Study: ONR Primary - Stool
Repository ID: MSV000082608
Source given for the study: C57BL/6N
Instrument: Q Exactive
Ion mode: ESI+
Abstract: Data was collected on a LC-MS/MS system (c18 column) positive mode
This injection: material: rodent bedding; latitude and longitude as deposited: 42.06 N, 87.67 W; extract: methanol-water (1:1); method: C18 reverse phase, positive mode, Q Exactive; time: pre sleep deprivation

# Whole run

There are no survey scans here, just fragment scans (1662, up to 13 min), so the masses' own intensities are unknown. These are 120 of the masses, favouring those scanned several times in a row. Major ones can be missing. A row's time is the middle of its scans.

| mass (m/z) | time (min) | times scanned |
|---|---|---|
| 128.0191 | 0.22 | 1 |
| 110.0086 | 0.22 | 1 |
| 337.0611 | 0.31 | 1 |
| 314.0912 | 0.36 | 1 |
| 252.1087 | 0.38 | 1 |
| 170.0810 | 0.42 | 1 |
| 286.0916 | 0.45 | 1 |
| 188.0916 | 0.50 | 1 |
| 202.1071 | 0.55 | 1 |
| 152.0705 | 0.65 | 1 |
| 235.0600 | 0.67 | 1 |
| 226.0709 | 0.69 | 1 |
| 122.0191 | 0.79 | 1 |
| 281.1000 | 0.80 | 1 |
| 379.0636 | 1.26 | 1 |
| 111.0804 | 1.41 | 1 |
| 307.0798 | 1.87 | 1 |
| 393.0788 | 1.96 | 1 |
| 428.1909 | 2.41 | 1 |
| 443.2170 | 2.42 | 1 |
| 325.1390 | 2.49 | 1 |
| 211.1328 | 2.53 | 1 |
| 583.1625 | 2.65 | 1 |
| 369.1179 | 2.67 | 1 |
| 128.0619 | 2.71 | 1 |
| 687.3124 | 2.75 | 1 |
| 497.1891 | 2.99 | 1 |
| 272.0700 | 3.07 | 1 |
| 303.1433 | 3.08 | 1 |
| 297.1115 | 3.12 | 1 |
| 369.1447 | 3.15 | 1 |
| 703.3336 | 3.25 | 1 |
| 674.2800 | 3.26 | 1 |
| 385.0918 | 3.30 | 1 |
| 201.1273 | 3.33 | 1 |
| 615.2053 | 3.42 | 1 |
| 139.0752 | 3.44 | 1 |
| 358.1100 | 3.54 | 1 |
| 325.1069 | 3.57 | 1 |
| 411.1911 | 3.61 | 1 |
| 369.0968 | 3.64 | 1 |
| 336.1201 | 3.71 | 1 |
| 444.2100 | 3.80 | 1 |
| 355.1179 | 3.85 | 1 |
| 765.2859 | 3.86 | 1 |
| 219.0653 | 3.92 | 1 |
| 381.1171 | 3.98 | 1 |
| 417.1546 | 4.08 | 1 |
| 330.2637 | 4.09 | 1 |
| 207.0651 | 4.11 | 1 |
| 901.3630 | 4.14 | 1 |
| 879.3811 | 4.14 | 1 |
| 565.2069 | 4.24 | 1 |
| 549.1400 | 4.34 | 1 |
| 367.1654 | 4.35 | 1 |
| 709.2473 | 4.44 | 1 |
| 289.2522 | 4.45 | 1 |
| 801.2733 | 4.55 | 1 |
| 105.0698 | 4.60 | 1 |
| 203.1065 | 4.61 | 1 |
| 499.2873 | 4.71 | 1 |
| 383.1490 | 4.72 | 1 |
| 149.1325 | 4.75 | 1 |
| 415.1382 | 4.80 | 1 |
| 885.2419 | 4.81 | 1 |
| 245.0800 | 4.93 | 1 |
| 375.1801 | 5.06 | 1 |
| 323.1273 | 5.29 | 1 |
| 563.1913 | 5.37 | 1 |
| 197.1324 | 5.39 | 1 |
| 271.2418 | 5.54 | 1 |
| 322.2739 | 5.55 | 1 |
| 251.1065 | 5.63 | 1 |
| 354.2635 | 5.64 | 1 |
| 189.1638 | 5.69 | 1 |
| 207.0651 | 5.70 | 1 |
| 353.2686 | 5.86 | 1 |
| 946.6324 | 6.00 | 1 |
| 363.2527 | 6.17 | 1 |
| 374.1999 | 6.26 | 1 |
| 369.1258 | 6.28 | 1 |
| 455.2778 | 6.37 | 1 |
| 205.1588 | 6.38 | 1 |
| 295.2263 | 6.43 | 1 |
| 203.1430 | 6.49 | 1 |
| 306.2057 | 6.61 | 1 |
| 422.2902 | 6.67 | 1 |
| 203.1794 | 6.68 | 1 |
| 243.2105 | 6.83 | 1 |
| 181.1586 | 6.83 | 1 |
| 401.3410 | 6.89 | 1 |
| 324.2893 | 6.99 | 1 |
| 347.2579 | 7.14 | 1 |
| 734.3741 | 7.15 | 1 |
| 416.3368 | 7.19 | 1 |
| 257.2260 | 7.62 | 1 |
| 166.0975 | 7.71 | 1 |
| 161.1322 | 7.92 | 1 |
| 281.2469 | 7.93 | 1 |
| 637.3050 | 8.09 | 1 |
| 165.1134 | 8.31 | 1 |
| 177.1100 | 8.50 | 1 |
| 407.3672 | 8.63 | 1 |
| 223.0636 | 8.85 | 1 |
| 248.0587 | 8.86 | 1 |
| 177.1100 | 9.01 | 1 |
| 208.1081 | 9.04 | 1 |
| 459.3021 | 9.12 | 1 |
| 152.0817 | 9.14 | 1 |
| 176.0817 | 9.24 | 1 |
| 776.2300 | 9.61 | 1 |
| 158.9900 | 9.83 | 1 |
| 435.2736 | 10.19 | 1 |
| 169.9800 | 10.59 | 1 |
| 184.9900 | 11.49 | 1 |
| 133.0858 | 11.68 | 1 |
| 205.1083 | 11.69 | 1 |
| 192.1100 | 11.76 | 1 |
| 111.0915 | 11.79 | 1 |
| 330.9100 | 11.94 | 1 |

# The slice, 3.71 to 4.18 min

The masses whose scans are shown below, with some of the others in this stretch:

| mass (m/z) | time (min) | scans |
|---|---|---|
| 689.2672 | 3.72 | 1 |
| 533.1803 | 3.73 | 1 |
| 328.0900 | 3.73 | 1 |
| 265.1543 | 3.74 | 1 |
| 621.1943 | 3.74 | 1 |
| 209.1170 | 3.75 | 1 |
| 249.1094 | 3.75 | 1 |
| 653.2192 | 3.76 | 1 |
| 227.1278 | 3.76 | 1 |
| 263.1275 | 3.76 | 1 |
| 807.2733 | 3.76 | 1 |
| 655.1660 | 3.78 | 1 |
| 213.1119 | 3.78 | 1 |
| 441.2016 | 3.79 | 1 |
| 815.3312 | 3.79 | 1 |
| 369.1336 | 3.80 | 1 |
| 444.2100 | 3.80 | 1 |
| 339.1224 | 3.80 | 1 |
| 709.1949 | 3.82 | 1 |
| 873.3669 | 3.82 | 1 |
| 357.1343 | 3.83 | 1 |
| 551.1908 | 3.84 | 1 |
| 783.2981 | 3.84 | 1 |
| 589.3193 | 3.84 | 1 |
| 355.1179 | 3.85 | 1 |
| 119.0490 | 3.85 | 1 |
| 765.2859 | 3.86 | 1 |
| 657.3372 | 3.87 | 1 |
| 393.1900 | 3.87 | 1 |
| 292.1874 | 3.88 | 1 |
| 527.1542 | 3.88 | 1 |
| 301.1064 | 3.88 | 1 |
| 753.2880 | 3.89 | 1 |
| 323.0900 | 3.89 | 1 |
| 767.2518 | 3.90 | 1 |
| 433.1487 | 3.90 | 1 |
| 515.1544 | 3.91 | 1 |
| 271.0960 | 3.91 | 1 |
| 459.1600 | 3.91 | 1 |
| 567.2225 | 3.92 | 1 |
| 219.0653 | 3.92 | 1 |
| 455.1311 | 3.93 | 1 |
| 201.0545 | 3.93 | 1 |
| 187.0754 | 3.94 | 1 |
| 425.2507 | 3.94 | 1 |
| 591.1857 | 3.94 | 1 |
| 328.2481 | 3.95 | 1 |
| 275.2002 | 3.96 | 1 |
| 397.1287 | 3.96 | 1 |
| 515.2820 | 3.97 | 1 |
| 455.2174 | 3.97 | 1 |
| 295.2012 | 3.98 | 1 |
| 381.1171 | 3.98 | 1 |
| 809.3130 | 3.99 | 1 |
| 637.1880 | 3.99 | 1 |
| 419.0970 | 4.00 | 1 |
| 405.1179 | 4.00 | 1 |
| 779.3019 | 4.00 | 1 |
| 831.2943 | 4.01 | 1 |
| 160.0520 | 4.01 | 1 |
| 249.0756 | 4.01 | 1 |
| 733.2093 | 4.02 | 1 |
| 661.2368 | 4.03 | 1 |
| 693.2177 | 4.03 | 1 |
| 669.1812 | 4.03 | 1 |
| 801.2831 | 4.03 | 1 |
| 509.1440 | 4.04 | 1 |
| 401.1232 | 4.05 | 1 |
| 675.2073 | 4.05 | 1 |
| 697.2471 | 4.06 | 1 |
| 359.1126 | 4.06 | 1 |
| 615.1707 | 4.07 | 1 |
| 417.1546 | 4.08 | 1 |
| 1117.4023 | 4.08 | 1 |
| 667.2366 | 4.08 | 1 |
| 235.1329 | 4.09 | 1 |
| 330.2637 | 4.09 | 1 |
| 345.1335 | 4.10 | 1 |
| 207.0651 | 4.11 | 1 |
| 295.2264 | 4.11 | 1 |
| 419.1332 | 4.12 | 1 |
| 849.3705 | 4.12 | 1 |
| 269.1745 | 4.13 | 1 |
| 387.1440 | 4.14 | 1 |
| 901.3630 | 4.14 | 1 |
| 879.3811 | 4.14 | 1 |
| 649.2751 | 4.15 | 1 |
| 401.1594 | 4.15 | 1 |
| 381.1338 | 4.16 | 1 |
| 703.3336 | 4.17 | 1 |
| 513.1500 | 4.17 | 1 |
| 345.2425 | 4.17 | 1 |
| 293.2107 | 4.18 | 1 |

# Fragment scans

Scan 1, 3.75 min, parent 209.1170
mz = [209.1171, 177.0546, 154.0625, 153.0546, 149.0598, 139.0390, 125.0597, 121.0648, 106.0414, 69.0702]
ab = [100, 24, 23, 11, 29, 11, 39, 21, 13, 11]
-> Ion formula C12H17O3+; adduct and structure open.
Candidates for C12H16O3 [M+H]+, with the chance of each: 4-methoxy-6-methyl-5-[(E)-pent-1-enyl]pyran-2-one, CCCC=Cc1c(OC)cc(=O)oc1C (0.08); CC=CCCc1oc(=O)cc(OC)c1C (in silico) (0.05); 6-hex-5-enyl-4-methoxypyran-2-one, C=CCCCCc1cc(OC)cc(=O)o1 (0.04); CC=CCCc1cc(OC)c(C)c(=O)o1 (in silico) (0.03); other (0.80)
Assigned peaks: 209.1171 = C12H17O3+ (precursor); 154.0625 = C8H10O3+•; 153.0546 = C8H9O3+ (C4H8 lost); 149.0598 = C9H9O2+ (C3H8O lost); 139.0390 = C7H7O3+ (C5H10 lost); 125.0597 = C7H9O2+ (C5H8O lost); 121.0648 = C8H9O+ (C4H8O2 lost); 106.0414 = C7H6O+•; 69.0702 = C5H9+

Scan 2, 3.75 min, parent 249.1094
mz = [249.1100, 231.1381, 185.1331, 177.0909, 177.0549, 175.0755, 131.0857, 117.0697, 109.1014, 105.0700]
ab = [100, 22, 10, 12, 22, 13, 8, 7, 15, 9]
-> Ion formula C12H18NaO4+; adduct and structure open. This ion alone may not settle the call.
Assigned peaks: 249.1100 = C12H18NaO4+ (precursor); 177.0909 = C11H13O2+; 175.0755 = C11H11O2+; 131.0857 = C10H11+; 117.0697 = C9H9+; 109.1014 = C8H13+; 105.0700 = C8H9+

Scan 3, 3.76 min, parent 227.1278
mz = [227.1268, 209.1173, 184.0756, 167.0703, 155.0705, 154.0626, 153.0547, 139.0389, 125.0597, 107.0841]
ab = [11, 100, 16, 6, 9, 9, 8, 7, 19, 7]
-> Ion formula C12H19O4+; adduct and structure open. A better scan would help confirm this.
Assigned peaks: 227.1268 = C12H19O4+ (precursor); 209.1173 = C12H17O3+ (H2O lost); 167.0703 = C9H11O3+ (C3H8O lost); 155.0705 = C8H11O3+ (C4H8O lost); 153.0547 = C8H9O3+ (C4H10O lost); 139.0389 = C7H7O3+ (C5H12O lost); 125.0597 = C7H9O2+

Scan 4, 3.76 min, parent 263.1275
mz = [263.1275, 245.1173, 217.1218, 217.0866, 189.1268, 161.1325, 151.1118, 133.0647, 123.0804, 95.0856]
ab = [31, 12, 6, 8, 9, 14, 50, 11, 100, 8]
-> Ion formula C15H19O4+; adduct and structure open.
Assigned peaks: 263.1275 = C15H19O4+ (precursor); 245.1173 = C15H17O3+ (H2O lost); 217.1218 = C14H17O2+ (CH2O2 lost); 217.0866 = C13H13O3+ (C2H6O lost); 189.1268 = C13H17O+ (C2H2O3 lost); 161.1325 = C12H17+; 151.1118 = C10H15O+; 133.0647 = C9H9O+; 123.0804 = C8H11O+; 95.0856 = C7H11+

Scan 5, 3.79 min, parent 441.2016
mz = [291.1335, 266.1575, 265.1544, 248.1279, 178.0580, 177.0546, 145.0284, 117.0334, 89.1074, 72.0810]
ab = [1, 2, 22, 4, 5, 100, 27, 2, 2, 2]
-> Diferuloyl putrescine, C24H28N2O6, [M+H]+, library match (level 2). SMILES COc1cc(C=CC(=O)NCCCCNC(=O)C=Cc2ccc(O)c(OC)c2)ccc1O.
Assigned peaks: 291.1335 = C15H19N2O4+; 265.1544 = C14H21N2O3+; 248.1279 = C14H18NO3+; 177.0546 = C10H9O3+ feruloyl acylium; 145.0284 = C9H5O2+; 117.0334 = C8H5O+

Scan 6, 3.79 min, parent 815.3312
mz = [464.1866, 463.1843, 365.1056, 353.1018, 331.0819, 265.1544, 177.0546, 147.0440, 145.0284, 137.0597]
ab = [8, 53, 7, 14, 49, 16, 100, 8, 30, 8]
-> Best ion formula, uncertain: C38H56N4NaO10S2+. This ion alone may not settle the call.
Assigned peaks: 265.1544 = C14H21N2O3+; 177.0546 = C10H9O3+; 147.0440 = C9H7O2+; 137.0597 = C8H9O2+

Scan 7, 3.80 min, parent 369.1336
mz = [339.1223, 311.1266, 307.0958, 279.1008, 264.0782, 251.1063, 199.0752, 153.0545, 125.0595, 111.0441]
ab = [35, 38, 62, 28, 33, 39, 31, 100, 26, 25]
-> Likely formula C21H20O6 ([M+H]+, ion C21H21O6+).
Assigned peaks: 339.1223 = C20H19O5+ (CH2O lost); 311.1266 = C19H19O4+ (C2H2O2 lost); 307.0958 = C19H15O4+ (C2H6O2 lost); 279.1008 = C18H15O3+ (C3H6O3 lost); 264.0782 = C17H12O3+•; 251.1063 = C17H15O2+; 199.0752 = C13H11O2+; 153.0545 = C8H9O3+; 125.0595 = C7H9O2+; 111.0441 = C6H7O2+

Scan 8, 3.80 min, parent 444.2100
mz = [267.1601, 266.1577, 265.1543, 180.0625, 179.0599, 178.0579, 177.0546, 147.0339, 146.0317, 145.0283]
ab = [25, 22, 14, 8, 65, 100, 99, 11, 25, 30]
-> Unassigned.

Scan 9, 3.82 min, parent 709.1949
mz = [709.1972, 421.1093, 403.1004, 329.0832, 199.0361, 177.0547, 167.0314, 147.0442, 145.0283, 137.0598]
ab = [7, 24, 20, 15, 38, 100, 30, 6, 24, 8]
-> Likely formula C30H38O18 ([M+Na]+, ion C30H38NaO18+).
Candidates for C30H38O18 [M+Na]+, with the chance of each: COc1cc(C=CC(=O)OC2C(O)C(CO)OC2(COC(C)=O)OC2OC(COC(C)=O)C(O)C(OC(C)=O)C2OC(C)=O)ccc1O (0.19); COc1cc(C=CC(=O)OCC2OC(COC(C)=O)(OC3OC(COC(C)=O)C(OC(C)=O)C(O)C3OC(C)=O)C(O)C2O)ccc1O (0.17); other (0.64)
Assigned peaks: 709.1972 = C30H38NaO18+ (precursor); 421.1093 = C18H22NaO10+; 403.1004 = C18H20NaO9+; 329.0832 = C12H18NaO9+; 199.0361 = C10H8NaO3+; 177.0547 = C10H9O3+; 167.0314 = C6H8NaO4+; 147.0442 = C9H7O2+; 145.0283 = C9H5O2+; 137.0598 = C8H9O2+

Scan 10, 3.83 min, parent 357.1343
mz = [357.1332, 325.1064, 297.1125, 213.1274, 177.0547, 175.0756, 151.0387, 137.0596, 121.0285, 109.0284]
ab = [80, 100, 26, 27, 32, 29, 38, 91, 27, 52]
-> Best ion formula, uncertain: C20H21O6+. This ion alone may not settle the call.
Assigned peaks: 357.1332 = C20H21O6+ (precursor); 325.1064 = C19H17O5+ (CH4O lost); 297.1125 = C18H17O4+ (C2H4O2 lost); 213.1274 = C15H17O+; 177.0547 = C10H9O3+; 175.0756 = C11H11O2+; 151.0387 = C8H7O3+; 137.0596 = C8H9O2+; 121.0285 = C7H5O2+; 109.0284 = C6H5O2+

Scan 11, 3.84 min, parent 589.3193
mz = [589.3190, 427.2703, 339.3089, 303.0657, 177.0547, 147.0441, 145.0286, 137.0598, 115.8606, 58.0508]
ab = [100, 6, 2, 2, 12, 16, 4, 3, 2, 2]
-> Candidate ion formulas, none certain: C33H49O7S+ 0.56; C29H49O12+ 0.09. The first would be C33H48O7S as [M+H]+. Under C33H49O7S+: peaks explained: 427.2703 C23H39O7+, 339.3089 C22H43S+, 303.0657 C19H11O4+, 177.0547 C10H9O3+, 147.0441 C9H7O2+, 145.0286 C9H5O2+, 137.0598 C8H9O2+.

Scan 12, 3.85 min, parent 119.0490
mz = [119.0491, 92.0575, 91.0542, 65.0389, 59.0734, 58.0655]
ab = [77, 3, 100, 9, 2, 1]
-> Ion formula C8H7O+; adduct and structure open.
Assigned peaks: 119.0491 = C8H7O+ (precursor); 91.0542 = C7H7+ (CO lost); 65.0389 = C5H5+ (C3H2O lost)

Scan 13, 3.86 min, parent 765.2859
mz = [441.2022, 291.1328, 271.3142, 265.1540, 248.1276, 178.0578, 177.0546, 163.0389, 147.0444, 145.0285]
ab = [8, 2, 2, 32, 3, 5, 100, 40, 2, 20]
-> Likely formula C39H44N2O14 ([M+H]+, ion C39H45N2O14+).
Assigned peaks: 441.2022 = C24H29N2O6+; 265.1540 = C14H21N2O3+; 177.0546 = C10H9O3+; 163.0389 = C9H7O3+; 145.0285 = C9H5O2+

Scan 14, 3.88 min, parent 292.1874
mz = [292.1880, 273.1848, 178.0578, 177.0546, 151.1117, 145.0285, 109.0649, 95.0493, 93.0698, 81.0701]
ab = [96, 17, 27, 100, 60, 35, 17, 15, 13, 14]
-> Low-mass fragments fit 151.1117 C10H15O+, 109.0649 C7H9O+, 95.0493 C6H7O+, 93.0698 C7H9+, 81.0701 C6H9+.

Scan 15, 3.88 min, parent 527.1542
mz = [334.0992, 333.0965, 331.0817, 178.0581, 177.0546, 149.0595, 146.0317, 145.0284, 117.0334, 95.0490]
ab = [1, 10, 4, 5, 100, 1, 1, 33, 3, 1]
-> [M+H-H2O]+ of C27H28O12; a weak lead is COc1ccc(C=CC(=O)OC2CC(O)(C(=O)O)CC(O)C2OC(=O)C=Cc2ccc(O)c(OC)c2)cc1O or something close to it.
Candidates for C27H28O12 [M+H-H2O]+, with the chance of each: COc1ccc(C=CC(=O)OC2CC(O)(C(=O)O)CC(O)C2OC(=O)C=Cc2ccc(O)c(OC)c2)cc1O (0.13); 4,5-Diferuloylquinic acid, COc1cc(C=CC(=O)OC2CC(O)(C(=O)O)CC(O)C2OC(=O)C=Cc2ccc(O)c(OC)c2)ccc1O (0.08); other (0.79)
Assigned peaks: 333.0965 = C17H17O7+; 177.0546 = C10H9O3+; 145.0284 = C9H5O2+

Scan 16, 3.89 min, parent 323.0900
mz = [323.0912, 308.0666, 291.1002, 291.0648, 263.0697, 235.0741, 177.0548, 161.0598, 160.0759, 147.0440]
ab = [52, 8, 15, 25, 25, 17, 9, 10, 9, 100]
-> Neutral losses: CH4O to 291.0648, C2H4O2 to 263.0697. Candidate ion formulas, none certain: C11H19N2O7S+ 0.62; C14H16ClN4O3+ 0.11. The first would be C11H18N2O7S as [M+H]+. Under C11H19N2O7S+: assigned product ions: 291.0648 C10H15N2O6S+, 263.0697 C9H15N2O5S+, 235.0741 C8H15N2O4S+, 177.0548 C10H9O3+, 161.0598 C10H9O2+, 160.0759 C10H10NO+, 147.0440 C9H7O2+. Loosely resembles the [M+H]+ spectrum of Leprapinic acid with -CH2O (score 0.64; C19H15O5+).

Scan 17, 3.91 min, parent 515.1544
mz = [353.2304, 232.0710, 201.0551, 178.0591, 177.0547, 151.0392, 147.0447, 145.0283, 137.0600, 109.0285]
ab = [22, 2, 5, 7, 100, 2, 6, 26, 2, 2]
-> Best ion formula, uncertain: C26H27O11+.
Candidates for C26H28O12 [M+H-H2O]+, with the chance of each: COc1cc(C=CC(=O)OC2C(O)C(O)C(O)C(OC(=O)C=Cc3ccc(O)c(OC)c3)C2O)ccc1O (0.09); COc1cc(C=CC(=O)OC2C(O)C(O)C(OC(=O)C=Cc3ccc(O)c(OC)c3)C(O)C2O)ccc1O (0.06); other (0.85)
Assigned peaks: 201.0551 = C12H9O3+; 177.0547 = C10H9O3+; 147.0447 = C9H7O2+; 145.0283 = C9H5O2+

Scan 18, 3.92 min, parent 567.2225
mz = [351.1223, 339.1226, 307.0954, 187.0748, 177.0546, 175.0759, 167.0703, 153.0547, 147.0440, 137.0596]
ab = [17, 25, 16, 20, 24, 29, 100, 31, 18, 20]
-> Best ion formula, uncertain: C31H35O10+.
Assigned peaks: 351.1223 = C21H19O5+; 339.1226 = C20H19O5+; 307.0954 = C19H15O4+; 187.0748 = C12H11O2+; 177.0546 = C10H9O3+; 175.0759 = C11H11O2+; 167.0703 = C9H11O3+; 153.0547 = C8H9O3+; 147.0440 = C9H7O2+; 137.0596 = C8H9O2+

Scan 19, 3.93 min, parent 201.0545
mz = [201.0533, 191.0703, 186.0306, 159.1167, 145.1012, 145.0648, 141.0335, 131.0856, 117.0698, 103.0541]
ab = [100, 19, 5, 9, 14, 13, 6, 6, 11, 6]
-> Ion formula C12H9O3+; adduct and structure open.

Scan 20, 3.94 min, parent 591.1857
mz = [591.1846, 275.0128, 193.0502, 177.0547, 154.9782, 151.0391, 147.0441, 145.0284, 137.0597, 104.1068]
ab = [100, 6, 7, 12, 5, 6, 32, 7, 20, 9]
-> Low-mass fragments fit 104.1068 C5H14NO+.

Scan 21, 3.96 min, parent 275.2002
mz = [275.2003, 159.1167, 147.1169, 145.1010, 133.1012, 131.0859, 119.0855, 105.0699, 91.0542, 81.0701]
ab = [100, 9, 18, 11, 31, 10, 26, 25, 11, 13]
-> Ion formula C18H27O2+; adduct and structure open. Likely class: Fatty Acyls.
Assigned peaks: 275.2003 = C18H27O2+ (precursor); 159.1167 = C12H15+; 147.1169 = C11H15+; 145.1010 = C11H13+; 133.1012 = C10H13+; 131.0859 = C10H11+; 119.0855 = C9H11+; 105.0699 = C8H9+; 91.0542 = C7H7+; 81.0701 = C6H9+

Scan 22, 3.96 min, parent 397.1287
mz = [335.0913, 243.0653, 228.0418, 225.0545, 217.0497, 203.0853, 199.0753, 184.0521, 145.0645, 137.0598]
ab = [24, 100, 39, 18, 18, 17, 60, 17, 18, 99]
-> Candidate ion formulas, none certain: C22H21O7+ 0.66. Under C22H21O7+: fragments: 335.0913 C20H15O5+, 243.0653 C14H11O4+, 225.0545 C14H9O3+, 217.0497 C12H9O4+, 203.0853 C16H11+, 199.0753 C13H11O2+, 145.0645 C10H9O+, 137.0598 C8H9O2+.

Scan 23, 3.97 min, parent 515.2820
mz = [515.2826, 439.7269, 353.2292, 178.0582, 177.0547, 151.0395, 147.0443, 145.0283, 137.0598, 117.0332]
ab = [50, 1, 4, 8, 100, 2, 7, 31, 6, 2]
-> Likely formula C24H44O10 ([M+Na]+, ion C24H44NaO10+).
Assigned peaks: 515.2826 = C24H44NaO10+ (precursor); 353.2292 = C18H34NaO5+; 177.0547 = C10H9O3+; 147.0443 = C9H7O2+; 145.0283 = C9H5O2+; 137.0598 = C8H9O2+

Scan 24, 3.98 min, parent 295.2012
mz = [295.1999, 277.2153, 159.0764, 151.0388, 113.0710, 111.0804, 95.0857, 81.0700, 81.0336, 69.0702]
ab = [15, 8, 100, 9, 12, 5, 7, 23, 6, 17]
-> Candidate ion formulas, none certain: C16H27N2O3+ 0.55. The first would be C16H26N2O3 as [M+H]+. Under C16H27N2O3+: assigned ions: 159.0764 C6H11N2O3+, 151.0388 C8H7O3+, 113.0710 C5H9N2O+, 111.0804 C7H11O+, 95.0857 C7H11+, 81.0700 C6H9+, 81.0336 C5H5O+, 69.0702 C5H9+. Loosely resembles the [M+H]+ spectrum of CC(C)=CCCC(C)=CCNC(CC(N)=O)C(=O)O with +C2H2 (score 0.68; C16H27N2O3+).

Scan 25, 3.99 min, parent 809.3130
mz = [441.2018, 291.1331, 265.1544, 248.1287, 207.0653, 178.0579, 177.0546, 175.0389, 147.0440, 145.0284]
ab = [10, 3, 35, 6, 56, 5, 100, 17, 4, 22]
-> Best ion formula, uncertain: C41H49N2O15+.
Assigned peaks: 441.2018 = C24H29N2O6+; 265.1544 = C14H21N2O3+; 248.1287 = C14H18NO3+; 207.0653 = C11H11O4+; 177.0546 = C10H9O3+; 175.0389 = C10H7O3+; 147.0440 = C9H7O2+; 145.0284 = C9H5O2+

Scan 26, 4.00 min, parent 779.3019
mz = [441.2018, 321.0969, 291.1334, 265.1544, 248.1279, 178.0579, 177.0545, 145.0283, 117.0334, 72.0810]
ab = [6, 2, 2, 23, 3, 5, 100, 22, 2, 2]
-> Likely formula C40H46N2O14 ([M+H]+, ion C40H47N2O14+). Likely class: Cinnamic acids and derivatives.
Assigned peaks: 441.2018 = C24H29N2O6+; 265.1544 = C14H21N2O3+; 177.0545 = C10H9O3+; 145.0283 = C9H5O2+

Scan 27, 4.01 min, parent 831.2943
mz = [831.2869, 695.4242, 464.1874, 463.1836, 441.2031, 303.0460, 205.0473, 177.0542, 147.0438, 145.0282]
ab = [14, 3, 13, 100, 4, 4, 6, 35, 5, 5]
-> Best ion formula, uncertain: C41H48N2NaO15+. This ion alone may not settle the call.
Assigned peaks: 831.2869 = C41H48N2NaO15+ (precursor); 463.1836 = C24H28N2NaO6+; 205.0473 = C9H10NaO4+; 177.0542 = C10H9O3+; 147.0438 = C9H7O2+; 145.0282 = C9H5O2+

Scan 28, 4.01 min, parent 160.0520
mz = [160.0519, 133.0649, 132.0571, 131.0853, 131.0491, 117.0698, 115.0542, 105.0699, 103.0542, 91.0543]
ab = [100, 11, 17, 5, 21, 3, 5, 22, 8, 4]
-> Neutral losses: CO to 132.0571. Low-mass fragments fit 115.0542 C9H7+, 103.0542 C8H7+, 91.0543 C7H7+.

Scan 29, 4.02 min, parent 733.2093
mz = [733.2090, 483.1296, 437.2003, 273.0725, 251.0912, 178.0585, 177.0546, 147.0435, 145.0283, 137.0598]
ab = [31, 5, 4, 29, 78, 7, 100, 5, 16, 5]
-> Candidate ion formulas, none certain: C33H37N2O17+ 0.11.

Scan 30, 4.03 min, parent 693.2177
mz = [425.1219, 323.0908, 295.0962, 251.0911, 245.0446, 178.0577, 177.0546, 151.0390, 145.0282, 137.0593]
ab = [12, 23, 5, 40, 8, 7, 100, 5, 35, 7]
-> Best ion formula, uncertain: C36H37O14+.
Assigned peaks: 425.1219 = C23H21O8+; 323.0908 = C19H15O5+; 295.0962 = C18H15O4+; 251.0911 = C13H15O5+; 245.0446 = C13H9O5+; 177.0546 = C10H9O3+; 151.0390 = C8H7O3+; 145.0282 = C9H5O2+; 137.0593 = C8H9O2+

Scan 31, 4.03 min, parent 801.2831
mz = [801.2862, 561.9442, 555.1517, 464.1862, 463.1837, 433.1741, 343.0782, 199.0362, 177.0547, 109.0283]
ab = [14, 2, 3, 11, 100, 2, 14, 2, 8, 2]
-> Appears at about the same time as scan 26, and the two masses fit one molecule, C40H46N2O14, as [M+H]+ there and [M+Na]+ here. The ion is then C40H46N2NaO14+.
Assigned peaks: 801.2862 = C40H46N2NaO14+ (precursor); 463.1837 = C24H28N2NaO6+; 177.0547 = C10H9O3+

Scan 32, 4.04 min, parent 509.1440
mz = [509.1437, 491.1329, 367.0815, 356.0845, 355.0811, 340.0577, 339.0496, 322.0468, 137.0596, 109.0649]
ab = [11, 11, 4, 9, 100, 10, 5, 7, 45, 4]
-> Likely formula C27H24O10 ([M+H]+, ion C27H25O10+).
Candidates for C27H24O10 [M+H]+, with the chance of each: COc1cc(C2c3c(cc(OC)c(O)c3OC)-c3oc4cc(O)cc(O)c4c(=O)c3C2CO)ccc1O (0.15); other (0.85)
Assigned peaks: 509.1437 = C27H25O10+ (precursor); 491.1329 = C27H23O9+ (H2O lost); 367.0815 = C20H15O7+; 355.0811 = C19H15O7+; 340.0577 = C18H12O7+•; 339.0496 = C18H11O7+; 137.0596 = C8H9O2+

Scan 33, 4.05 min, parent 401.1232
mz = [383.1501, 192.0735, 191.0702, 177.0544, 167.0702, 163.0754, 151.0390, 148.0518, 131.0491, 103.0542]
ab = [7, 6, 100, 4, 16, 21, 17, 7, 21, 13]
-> Likely formula C21H20O8 ([M+H]+, ion C21H21O8+).
Assigned peaks: 191.0702 = C11H11O3+; 167.0702 = C9H11O3+; 163.0754 = C10H11O2+; 151.0390 = C8H7O3+; 131.0491 = C9H7O+; 103.0542 = C8H7+

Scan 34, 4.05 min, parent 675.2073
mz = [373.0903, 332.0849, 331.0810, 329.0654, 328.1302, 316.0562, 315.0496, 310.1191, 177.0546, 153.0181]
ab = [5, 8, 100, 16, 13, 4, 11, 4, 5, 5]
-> Best ion formula, uncertain: C36H35O13+.
Assigned peaks: 331.0810 = C17H15O7+; 329.0654 = C17H13O7+; 328.1302 = C19H20O5+•; 315.0496 = C16H11O7+; 177.0546 = C10H9O3+; 153.0181 = C7H5O4+

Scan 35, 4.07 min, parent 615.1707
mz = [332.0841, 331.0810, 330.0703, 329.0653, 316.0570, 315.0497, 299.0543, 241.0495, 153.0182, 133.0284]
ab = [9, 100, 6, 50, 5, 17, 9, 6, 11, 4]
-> Best ion formula, uncertain: C30H31O14+.
Assigned peaks: 331.0810 = C17H15O7+; 329.0653 = C17H13O7+; 315.0497 = C16H11O7+; 299.0543 = C16H11O6+; 241.0495 = C14H9O4+; 153.0182 = C7H5O4+; 133.0284 = C8H5O2+

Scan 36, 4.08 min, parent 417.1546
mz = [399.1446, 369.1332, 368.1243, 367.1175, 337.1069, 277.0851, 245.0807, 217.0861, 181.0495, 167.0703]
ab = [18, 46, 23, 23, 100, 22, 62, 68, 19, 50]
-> Best ion formula, uncertain: C22H25O8+.
Assigned peaks: 399.1446 = C22H23O7+ (H2O lost); 369.1332 = C21H21O6+ (CH4O2 lost); 368.1243 = C21H20O6+•; 367.1175 = C21H19O6+; 337.1069 = C20H17O5+; 245.0807 = C14H13O4+; 217.0861 = C13H13O3+; 181.0495 = C9H9O4+; 167.0703 = C9H11O3+

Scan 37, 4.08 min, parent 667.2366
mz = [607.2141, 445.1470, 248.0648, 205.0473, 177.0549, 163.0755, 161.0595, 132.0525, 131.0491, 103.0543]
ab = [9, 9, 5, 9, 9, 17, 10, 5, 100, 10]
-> Best ion formula, uncertain: C33H40NaO13+. A better scan would help confirm this.
Candidates for C33H40O13 [M+Na]+, with the chance of each: COc1cc(C(O)C(CO)Oc2c(OC)cc(C3OCC4C(c5cc(OC)c(O)c(OC)c5)OCC34)cc2OC)cc(OC)c1O (0.15); COc1cc(C2OCC3C(c4cc(OC)c(OC(CO)C(O)c5ccc(OC)c(O)c5OC)c(OC)c4)OCC23)cc(OC)c1O (0.08); other (0.77)
Assigned peaks: 607.2141 = C31H36NaO11+ (C2H4O2 lost); 445.1470 = C21H26NaO9+; 205.0473 = C9H10NaO4+; 177.0549 = C10H9O3+; 163.0755 = C10H11O2+; 161.0595 = C10H9O2+; 131.0491 = C9H7O+; 103.0543 = C8H7+

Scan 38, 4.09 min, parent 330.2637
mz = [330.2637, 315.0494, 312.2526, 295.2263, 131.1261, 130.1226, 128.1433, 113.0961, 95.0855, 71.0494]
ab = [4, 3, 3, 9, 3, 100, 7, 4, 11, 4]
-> Ion formula C18H36NO4+; adduct and structure open.
Assigned peaks: 330.2637 = C18H36NO4+ (precursor); 295.2263 = C18H31O3+ (H2O + NH3 lost); 130.1226 = C7H16NO+; 128.1433 = C8H18N+; 95.0855 = C7H11+

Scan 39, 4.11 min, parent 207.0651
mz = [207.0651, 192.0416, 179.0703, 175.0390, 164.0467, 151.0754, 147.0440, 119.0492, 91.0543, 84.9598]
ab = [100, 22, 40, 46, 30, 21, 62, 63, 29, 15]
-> Ion formula C11H11O4+; adduct and structure open.
Assigned peaks: 207.0651 = C11H11O4+ (precursor); 192.0416 = C10H8O4+•; 179.0703 = C10H11O3+ (CO lost); 175.0390 = C10H7O3+ (CH4O lost); 164.0467 = C9H8O3+•; 151.0754 = C9H11O2+ (C2O2 lost); 147.0440 = C9H7O2+ (C2H4O2 lost); 119.0492 = C8H7O+ (C3H4O3 lost); 91.0543 = C7H7+

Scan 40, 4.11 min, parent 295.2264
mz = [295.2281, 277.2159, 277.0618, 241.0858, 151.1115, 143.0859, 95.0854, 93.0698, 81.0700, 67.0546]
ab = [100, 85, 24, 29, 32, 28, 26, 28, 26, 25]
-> Ion formula C18H31O3+; adduct and structure open.
Assigned peaks: 295.2281 = C18H31O3+ (precursor); 277.2159 = C18H29O2+ (H2O lost); 151.1115 = C10H15O+; 143.0859 = C11H11+; 95.0854 = C7H11+; 93.0698 = C7H9+; 81.0700 = C6H9+; 67.0546 = C5H7+

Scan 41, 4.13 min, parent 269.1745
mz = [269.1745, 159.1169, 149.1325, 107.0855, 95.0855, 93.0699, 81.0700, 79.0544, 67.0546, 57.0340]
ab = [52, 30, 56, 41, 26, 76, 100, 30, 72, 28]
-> Ion formula C15H25O4+; adduct and structure open.
Assigned peaks: 269.1745 = C15H25O4+ (precursor); 159.1169 = C12H15+; 149.1325 = C11H17+; 107.0855 = C8H11+; 95.0855 = C7H11+; 93.0699 = C7H9+; 81.0700 = C6H9+; 79.0544 = C6H7+; 67.0546 = C5H7+; 57.0340 = C3H5O+

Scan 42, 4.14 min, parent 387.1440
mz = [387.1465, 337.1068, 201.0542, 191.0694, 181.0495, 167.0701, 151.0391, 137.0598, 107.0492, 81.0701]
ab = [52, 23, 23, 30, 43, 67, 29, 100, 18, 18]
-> Candidate ion formulas, none certain: C21H23O7+ 0.80. Under C21H23O7+: fragments: 337.1068 C20H17O5+, 201.0542 C12H9O3+, 191.0694 C11H11O3+, 181.0495 C9H9O4+, 167.0701 C9H11O3+, 151.0391 C8H7O3+, 137.0598 C8H9O2+, 107.0492 C7H7O+, 81.0701 C6H9+.

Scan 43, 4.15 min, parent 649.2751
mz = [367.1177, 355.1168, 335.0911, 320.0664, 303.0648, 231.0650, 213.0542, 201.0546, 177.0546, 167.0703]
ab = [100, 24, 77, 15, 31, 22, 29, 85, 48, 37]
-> Likely formula C35H40N2O10 ([M+H]+, ion C35H41N2O10+).
Candidates for C35H40N2O10 [M+H]+, with the chance of each: COc1cc(C=CC(=O)NCCCCNC(=O)C=Cc2cc(OC)c3c(c2)C(CO)C(c2cc(OC)c(O)c(OC)c2)O3)ccc1O (in silico) (0.10); other (0.90)
Assigned peaks: 367.1177 = C21H19O6+; 355.1168 = C20H19O6+; 335.0911 = C20H15O5+; 303.0648 = C19H11O4+; 231.0650 = C13H11O4+; 213.0542 = C13H9O3+; 201.0546 = C12H9O3+; 177.0546 = C10H9O3+; 167.0703 = C9H11O3+

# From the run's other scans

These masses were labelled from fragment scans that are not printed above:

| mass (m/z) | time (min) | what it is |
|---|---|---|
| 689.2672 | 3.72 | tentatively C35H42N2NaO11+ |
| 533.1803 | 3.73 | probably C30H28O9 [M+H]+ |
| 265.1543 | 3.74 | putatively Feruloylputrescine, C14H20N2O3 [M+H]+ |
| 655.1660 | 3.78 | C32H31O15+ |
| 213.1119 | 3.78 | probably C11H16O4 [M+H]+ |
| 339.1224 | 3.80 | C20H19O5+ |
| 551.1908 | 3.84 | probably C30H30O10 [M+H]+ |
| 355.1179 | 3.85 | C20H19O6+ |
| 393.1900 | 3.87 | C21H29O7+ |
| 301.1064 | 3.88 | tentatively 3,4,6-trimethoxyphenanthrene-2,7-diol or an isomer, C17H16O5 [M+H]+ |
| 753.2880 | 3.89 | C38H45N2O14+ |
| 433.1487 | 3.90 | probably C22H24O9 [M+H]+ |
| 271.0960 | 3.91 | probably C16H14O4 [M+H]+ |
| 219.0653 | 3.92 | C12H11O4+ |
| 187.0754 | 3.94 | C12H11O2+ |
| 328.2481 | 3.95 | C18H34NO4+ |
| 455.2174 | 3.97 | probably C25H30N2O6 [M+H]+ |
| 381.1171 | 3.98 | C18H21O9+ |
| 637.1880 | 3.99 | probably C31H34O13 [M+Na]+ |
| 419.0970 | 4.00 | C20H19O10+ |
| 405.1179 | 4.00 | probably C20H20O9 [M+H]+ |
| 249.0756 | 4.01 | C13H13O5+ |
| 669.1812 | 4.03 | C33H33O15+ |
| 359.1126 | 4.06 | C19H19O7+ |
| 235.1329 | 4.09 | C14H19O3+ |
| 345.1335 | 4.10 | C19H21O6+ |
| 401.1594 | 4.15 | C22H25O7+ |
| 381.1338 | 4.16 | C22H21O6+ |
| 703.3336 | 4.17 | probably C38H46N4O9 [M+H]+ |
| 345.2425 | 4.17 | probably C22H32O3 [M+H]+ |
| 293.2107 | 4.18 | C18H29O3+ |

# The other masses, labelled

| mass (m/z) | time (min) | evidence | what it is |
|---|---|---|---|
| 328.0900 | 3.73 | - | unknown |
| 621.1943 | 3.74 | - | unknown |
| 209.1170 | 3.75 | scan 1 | C12H17O3+ |
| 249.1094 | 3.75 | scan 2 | probably C12H18NaO4+ |
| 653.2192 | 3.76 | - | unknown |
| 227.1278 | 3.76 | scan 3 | probably C12H19O4+ |
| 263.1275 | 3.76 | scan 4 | C15H19O4+ |
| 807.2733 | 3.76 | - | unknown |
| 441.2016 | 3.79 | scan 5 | putatively Diferuloyl putrescine, C24H28N2O6 [M+H]+ |
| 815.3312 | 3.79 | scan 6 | tentatively C38H56N4NaO10S2+ |
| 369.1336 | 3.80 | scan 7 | probably C21H20O6 [M+H]+ |
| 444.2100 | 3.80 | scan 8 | unknown |
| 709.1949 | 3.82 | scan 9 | probably C30H38O18 [M+Na]+ |
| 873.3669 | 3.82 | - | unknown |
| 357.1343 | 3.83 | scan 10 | tentatively C20H21O6+ |
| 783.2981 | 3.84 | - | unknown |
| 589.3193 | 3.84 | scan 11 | unknown |
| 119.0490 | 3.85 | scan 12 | C8H7O+ |
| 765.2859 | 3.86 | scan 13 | probably C39H44N2O14 [M+H]+ |
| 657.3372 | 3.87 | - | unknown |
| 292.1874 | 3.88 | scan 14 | unknown |
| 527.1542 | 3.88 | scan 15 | tentatively COc1ccc(C=CC(=O)OC2CC(O)(C(=O)O)CC(O)C2OC(=O)C=Cc2ccc(O)c(OC)c2)cc1O or an isomer, C27H28O12 [M+H-H2O]+ |
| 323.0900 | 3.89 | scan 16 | unknown |
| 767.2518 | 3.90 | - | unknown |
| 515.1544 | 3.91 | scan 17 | tentatively C26H27O11+ |
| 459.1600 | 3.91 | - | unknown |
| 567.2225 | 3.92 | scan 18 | tentatively C31H35O10+ |
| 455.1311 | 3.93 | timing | probably [M+Na]+ of the molecule that gives 433.1487 (C22H24O9) |
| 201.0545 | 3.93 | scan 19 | probably C12H9O3+ |
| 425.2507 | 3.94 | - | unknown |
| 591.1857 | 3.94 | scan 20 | unknown |
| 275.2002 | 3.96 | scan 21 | C18H27O2+ |
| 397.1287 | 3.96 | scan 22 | unknown |
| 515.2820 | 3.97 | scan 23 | probably C24H44O10 [M+Na]+ |
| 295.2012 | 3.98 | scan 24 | unknown |
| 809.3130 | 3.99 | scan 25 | tentatively C41H49N2O15+ |
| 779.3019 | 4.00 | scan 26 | probably C40H46N2O14 [M+H]+ |
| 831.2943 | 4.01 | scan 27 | tentatively C41H48N2NaO15+ |
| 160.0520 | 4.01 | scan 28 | unknown |
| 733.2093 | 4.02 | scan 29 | unknown |
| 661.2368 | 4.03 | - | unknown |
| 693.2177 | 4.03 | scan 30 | tentatively C36H37O14+ |
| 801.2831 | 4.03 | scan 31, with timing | probably [M+Na]+ of the molecule that gives 779.3019 (C40H46N2O14) |
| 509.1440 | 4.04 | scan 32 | probably C27H24O10 [M+H]+ |
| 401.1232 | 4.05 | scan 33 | probably C21H20O8 [M+H]+ |
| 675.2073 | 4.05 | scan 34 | tentatively C36H35O13+ |
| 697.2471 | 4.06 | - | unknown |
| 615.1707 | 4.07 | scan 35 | tentatively C30H31O14+ |
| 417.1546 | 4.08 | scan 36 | tentatively C22H25O8+ |
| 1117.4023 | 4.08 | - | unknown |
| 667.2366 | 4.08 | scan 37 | tentatively C33H40NaO13+ |
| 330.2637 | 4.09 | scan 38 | C18H36NO4+ |
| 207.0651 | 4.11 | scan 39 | C11H11O4+ |
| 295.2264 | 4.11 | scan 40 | C18H31O3+ |
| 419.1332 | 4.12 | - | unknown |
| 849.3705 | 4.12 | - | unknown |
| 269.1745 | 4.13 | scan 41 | C15H25O4+ |
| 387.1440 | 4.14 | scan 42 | unknown |
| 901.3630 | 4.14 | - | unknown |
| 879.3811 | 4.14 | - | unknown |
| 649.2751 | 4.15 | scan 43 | probably C35H40N2O10 [M+H]+ |
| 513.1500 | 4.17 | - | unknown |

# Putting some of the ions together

- At 3.90 min, 2 masses probably come from one molecule, C22H24O9: 433.1487 [M+H]+ and 455.1311 [M+Na]+.
- At 4.00 min, 2 masses probably come from one molecule, C40H46N2O14: 779.3019 [M+H]+ and 801.2831 [M+Na]+.